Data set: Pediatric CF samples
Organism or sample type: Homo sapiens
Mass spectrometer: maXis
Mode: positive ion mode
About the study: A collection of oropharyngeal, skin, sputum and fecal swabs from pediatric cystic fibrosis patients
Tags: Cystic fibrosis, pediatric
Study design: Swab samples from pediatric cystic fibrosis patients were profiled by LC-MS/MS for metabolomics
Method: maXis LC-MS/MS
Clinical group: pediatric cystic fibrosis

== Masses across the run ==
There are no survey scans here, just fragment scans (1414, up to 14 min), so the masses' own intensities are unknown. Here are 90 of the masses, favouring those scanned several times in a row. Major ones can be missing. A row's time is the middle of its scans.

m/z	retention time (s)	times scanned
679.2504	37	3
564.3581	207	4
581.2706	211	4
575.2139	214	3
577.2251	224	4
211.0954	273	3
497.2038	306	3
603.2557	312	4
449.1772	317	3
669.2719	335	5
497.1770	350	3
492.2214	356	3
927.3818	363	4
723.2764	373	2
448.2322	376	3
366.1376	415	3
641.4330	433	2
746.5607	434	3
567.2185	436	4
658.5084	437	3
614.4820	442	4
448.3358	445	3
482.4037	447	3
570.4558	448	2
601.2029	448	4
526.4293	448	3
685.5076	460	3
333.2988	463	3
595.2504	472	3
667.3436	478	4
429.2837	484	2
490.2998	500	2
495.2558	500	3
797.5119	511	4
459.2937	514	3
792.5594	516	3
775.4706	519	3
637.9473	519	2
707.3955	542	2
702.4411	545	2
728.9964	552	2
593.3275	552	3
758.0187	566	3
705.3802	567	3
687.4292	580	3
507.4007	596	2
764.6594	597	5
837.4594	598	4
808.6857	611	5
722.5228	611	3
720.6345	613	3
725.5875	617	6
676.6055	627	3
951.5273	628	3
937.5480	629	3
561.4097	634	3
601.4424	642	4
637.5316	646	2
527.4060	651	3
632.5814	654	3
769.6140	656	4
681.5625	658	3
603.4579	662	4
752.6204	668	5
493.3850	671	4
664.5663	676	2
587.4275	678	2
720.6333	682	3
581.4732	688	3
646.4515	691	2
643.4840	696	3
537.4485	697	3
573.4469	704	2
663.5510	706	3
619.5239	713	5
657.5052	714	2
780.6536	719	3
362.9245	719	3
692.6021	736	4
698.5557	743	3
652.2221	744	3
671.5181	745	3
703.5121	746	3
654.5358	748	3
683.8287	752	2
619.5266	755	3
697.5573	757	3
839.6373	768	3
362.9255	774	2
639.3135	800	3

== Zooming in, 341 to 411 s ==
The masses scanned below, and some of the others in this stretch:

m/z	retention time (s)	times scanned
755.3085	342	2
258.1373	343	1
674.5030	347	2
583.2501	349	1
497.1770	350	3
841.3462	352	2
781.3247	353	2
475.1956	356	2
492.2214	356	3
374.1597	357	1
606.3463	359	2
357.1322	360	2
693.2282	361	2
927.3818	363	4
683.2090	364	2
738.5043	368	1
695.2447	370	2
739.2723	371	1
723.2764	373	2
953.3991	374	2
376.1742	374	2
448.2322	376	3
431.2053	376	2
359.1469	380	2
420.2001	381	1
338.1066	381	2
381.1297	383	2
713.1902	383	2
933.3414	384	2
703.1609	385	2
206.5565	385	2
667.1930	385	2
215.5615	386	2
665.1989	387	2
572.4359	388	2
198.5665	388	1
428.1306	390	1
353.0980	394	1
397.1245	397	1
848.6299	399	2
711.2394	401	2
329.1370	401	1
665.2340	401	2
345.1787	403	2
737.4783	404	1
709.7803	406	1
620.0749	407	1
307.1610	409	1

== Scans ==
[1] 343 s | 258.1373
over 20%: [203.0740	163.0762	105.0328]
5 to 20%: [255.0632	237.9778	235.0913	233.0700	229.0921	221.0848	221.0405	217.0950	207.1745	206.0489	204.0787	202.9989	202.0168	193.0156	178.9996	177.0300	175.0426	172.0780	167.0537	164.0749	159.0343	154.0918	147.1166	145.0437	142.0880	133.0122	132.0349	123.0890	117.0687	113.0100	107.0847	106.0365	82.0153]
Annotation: Fragments with one fitting formula: 147.1166 C11H15+, 107.0847 C8H11+. Formula: undetermined. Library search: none.

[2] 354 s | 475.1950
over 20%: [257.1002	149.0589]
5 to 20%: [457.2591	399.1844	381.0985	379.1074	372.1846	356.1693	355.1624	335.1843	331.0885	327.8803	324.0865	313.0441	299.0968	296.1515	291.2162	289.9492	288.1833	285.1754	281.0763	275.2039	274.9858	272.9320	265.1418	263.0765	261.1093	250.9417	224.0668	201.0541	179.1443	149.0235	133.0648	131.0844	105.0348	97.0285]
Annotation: Best ion formula, uncertain: C25H31O9+. (p = 0.57).
Peak formulas, by exact mass: 97.0285 C5H5O2+ | 131.0844 C10H11+ | 133.0648 C9H9O+ | 149.0235 C8H5O3+ | 149.0589 C9H9O2+ | 201.0541 C12H9O3+ | 257.1002 C12H17O6+ | 263.0765 C10H15O8+ | 265.1418 C15H21O4+ | 335.1843 C19H27O5+

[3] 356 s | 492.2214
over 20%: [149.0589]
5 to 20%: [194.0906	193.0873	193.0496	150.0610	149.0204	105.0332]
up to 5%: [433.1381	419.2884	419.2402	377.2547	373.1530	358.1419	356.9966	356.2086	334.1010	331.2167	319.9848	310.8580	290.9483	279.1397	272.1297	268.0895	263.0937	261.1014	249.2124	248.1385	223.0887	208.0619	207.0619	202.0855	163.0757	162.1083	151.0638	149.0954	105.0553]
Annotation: C25H34NO9+; most likely C25H30O9 as [M+NH4]+. No structure assigned. (p = 0.91).
Peak formulas, by exact mass: 105.0332 C7H5O+ | 149.0589 C9H9O2+ | 193.0496 C10H9O4+

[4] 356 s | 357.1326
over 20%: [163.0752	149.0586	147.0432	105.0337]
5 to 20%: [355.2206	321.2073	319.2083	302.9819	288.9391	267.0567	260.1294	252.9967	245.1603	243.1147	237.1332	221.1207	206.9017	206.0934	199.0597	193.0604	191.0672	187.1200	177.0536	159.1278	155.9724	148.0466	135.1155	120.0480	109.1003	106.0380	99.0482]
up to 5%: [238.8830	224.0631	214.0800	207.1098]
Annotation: Best ion formula, uncertain: C20H21O6+. (p = 0.81).
Peak formulas, by exact mass: 105.0337 C7H5O+ | 109.1003 C8H13+ | 135.1155 C10H15+ | 147.0432 C9H7O2+ | 149.0586 C9H9O2+ | 163.0752 C10H11O2+ | 177.0536 C10H9O3+ | 199.0597 C9H11O5+

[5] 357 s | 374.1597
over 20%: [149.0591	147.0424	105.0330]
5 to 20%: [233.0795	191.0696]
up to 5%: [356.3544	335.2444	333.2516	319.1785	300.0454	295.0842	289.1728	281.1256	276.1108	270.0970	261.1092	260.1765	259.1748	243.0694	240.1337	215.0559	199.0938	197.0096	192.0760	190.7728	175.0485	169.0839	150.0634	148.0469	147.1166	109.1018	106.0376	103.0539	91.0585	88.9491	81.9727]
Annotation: Best ion formula, uncertain: C20H24NO6+. Some main peaks are unassigned, so the spectrum may be mixed.

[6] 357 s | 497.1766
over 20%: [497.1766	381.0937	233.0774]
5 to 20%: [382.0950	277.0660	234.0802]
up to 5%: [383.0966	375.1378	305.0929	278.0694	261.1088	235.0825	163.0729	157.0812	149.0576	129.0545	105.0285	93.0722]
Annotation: C25H30NaO9+; most likely C25H30O9 as [M+Na]+. No structure assigned. (p = 0.92). Class: Benzene and substituted derivatives.
Peak formulas, by exact mass: 233.0774 C11H14NaO4+ | 261.1088 C13H18NaO4+ | 277.0660 C12H14NaO6+ | 381.0937 C19H18NaO7+ | 497.1766 C25H30NaO9+ precursor

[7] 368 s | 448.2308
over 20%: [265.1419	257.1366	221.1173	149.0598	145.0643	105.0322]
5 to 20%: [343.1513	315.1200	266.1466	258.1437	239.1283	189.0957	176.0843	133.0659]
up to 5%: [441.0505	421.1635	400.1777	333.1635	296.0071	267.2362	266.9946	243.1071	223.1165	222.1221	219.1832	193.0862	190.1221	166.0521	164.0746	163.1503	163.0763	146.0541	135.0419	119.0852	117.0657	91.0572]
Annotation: C24H34NO7+; most likely C24H30O7 as [M+NH4]+. No structure assigned. (p = 0.92).
Peak formulas, by exact mass: 105.0322 C7H5O+ | 145.0643 C10H9O+ | 149.0598 C9H9O2+ | 221.1173 C13H17O3+ | 239.1283 C13H19O4+ | 257.1366 C13H21O5+ | 265.1419 C15H21O4+ | 343.1513 C20H23O5+

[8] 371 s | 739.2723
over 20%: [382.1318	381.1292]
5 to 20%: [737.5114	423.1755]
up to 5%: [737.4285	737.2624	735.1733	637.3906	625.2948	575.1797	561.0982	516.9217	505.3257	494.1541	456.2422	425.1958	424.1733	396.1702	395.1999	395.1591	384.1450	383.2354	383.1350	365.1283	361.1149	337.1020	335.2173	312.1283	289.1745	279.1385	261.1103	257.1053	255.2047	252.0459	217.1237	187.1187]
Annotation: Composition C40H44NaO12+; not identified further. (p = 0.95).
Peak formulas, by exact mass: 381.1292 C20H22NaO6+ | 423.1755 C23H28NaO6+

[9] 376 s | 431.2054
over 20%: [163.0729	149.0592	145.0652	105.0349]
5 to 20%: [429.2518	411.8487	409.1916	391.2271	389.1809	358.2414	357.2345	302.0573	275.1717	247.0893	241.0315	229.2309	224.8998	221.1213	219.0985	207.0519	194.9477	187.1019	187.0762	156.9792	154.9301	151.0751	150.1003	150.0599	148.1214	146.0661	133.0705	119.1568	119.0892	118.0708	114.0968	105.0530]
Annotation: Comes out with scan 7, and the two masses fit one molecule, C24H30O7, as [M+NH4]+ there and [M+H]+ here. That would make the ion C24H31O7+.

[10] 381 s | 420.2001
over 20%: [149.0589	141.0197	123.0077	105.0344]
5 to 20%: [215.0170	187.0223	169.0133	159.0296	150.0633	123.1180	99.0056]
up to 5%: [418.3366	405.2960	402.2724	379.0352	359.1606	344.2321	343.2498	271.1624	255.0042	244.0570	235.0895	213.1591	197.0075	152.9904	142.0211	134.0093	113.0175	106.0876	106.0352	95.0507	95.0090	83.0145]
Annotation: Composition C22H30NO7+; not identified further. (p = 0.95).
Peak formulas, by exact mass: 149.0589 C9H9O2+ | 169.0133 C7H5O5+ | 187.0223 C7H7O6+ | 197.0075 C8H5O6+ | 215.0170 C8H7O7+

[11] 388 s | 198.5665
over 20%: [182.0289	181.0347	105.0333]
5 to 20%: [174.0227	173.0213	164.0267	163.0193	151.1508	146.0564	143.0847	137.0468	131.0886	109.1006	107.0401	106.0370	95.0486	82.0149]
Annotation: Formula: undetermined. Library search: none.

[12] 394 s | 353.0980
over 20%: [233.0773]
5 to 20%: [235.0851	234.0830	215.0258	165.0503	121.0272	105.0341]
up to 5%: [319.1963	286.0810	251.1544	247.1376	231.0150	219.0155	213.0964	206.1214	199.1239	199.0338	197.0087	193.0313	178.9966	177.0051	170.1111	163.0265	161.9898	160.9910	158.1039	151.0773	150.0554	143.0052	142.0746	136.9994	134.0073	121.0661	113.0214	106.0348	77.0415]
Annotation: C18H18NaO6+; most likely C18H18O6 as [M+Na]+. No structure assigned. Another ion of the same compound would help confirm this. (p = 0.91).
Peak formulas, by exact mass: 105.0341 C7H5O+ | 121.0272 C7H5O2+ | 233.0773 C11H14NaO4+

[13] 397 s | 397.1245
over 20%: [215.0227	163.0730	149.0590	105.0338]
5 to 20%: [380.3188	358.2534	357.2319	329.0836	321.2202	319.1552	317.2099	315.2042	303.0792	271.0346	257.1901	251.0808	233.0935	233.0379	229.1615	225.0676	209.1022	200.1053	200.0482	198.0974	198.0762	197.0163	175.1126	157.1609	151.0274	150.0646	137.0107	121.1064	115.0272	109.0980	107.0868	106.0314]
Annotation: Best ion formula, uncertain: C20H22NaO7+. (p = 0.82).
Peak formulas, by exact mass: 105.0338 C7H5O+ | 149.0590 C9H9O2+ | 163.0730 C8H12NaO2+ | 209.1022 C8H17O6+ | 233.0935 C15H14NaO+
Structure candidates for C20H22O7 [M+Na]+, most likely first: 19% Tinosporide, CC12CC(c3ccoc3)OC(=O)C1CCC1(C)C2C2OC(=O)C1(O)C1OC21 | 3% O=C(OCCOCCOCCOC(=O)c1cccc(O)c1)c1ccccc1 (in silico) | 78% none of these

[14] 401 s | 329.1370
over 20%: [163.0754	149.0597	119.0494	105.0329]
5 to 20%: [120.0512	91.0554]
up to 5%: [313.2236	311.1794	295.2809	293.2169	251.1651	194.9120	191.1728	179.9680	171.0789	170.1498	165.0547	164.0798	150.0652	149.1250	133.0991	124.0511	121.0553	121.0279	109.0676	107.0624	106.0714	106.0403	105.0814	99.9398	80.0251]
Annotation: Composition C19H21O5+; not identified further. (p = 1.00). Class: Benzene and substituted derivatives.
Peak formulas, by exact mass: 105.0329 C7H5O+ | 119.0494 C8H7O+ | 149.0597 C9H9O2+ | 163.0754 C10H11O2+

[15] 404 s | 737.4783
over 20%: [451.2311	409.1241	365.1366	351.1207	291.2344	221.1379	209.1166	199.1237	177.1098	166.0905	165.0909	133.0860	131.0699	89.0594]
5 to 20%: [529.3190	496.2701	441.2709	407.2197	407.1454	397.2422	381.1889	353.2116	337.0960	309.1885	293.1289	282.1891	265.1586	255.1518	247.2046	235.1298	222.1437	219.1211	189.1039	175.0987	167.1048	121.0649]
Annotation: Fragments with one fitting formula: 133.0860 C6H13O3+, 131.0699 C6H11O3+, 121.0649 C8H9O+, 89.0594 C4H9O2+. Formula: undetermined. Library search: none.

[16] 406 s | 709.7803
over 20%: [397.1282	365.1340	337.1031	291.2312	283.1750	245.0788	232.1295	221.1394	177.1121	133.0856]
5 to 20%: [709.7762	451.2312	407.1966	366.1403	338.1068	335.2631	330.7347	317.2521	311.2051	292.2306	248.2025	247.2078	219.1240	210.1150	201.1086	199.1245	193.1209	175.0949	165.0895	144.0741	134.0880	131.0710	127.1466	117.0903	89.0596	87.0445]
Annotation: Fragments with one fitting formula: 133.0856 C6H13O3+, 89.0596 C4H9O2+, 87.0445 C4H7O2+. Formula: undetermined. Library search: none.

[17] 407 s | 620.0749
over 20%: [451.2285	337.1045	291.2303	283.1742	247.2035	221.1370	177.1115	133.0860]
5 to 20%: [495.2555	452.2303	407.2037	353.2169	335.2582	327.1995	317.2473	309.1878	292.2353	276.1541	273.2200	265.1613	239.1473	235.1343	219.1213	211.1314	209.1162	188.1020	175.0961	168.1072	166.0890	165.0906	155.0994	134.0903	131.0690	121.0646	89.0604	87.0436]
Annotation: Fragments with one fitting formula: 133.0860 C6H13O3+, 121.0646 C8H9O+, 87.0436 C4H7O2+. Formula: undetermined. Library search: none.

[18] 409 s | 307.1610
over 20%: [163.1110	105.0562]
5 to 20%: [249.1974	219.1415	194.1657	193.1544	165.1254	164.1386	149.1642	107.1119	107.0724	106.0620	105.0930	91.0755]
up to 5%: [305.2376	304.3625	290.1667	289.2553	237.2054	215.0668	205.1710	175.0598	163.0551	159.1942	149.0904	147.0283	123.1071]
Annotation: Fragments with one fitting formula: 164.1386 C6H18N3O2+, 91.0755 C4H11O2+. Formula: undetermined. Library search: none.

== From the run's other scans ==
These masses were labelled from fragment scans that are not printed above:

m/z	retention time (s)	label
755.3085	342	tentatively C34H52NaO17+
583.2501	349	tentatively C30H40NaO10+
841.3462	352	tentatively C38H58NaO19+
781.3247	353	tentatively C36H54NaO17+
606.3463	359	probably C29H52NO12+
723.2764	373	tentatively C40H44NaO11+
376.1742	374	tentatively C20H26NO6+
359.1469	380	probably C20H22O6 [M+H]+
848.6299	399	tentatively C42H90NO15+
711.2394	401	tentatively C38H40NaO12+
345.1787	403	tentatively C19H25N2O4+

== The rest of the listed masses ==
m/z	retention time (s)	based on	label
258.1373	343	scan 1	unassigned
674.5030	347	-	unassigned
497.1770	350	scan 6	probably C25H30O9 [M+Na]+
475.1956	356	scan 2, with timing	probably [M+H]+ of the molecule that gives 492.2214 (C25H30O9)
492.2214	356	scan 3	probably C25H30O9 [M+NH4]+
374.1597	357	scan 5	tentatively C20H24NO6+ (the spectrum may be mixed)
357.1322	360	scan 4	tentatively C20H21O6+
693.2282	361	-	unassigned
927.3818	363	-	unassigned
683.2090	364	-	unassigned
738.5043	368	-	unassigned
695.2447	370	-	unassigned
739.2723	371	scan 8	C40H44NaO12+
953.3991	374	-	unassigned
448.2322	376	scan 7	probably C24H30O7 [M+NH4]+
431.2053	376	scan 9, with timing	probably [M+H]+ of the molecule that gives 448.2322 (C24H30O7)
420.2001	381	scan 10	C22H30NO7+
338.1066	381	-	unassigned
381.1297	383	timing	probably [M+Na]+ of the molecule that gives 359.1469 (C20H22O6)
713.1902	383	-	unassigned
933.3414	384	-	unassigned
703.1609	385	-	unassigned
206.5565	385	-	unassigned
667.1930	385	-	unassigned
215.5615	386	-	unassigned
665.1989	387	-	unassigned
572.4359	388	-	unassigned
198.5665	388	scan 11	unassigned
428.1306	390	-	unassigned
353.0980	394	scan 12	probably C18H18O6 [M+Na]+
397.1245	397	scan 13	tentatively C20H22NaO7+
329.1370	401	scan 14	C19H21O5+
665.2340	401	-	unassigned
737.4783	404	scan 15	unassigned
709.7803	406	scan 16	unassigned
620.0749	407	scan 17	unassigned
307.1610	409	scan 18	unassigned

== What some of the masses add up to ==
- At 356 s, 2 masses probably come from one molecule, C25H30O9: 492.2214 [M+NH4]+ and 475.1956 [M+H]+.
- At 376 s, 2 masses probably come from one molecule, C24H30O7: 448.2322 [M+NH4]+ and 431.2053 [M+H]+.
- At 380 s, 2 masses probably come from one molecule, C20H22O6: 359.1469 [M+H]+ and 381.1297 [M+Na]+.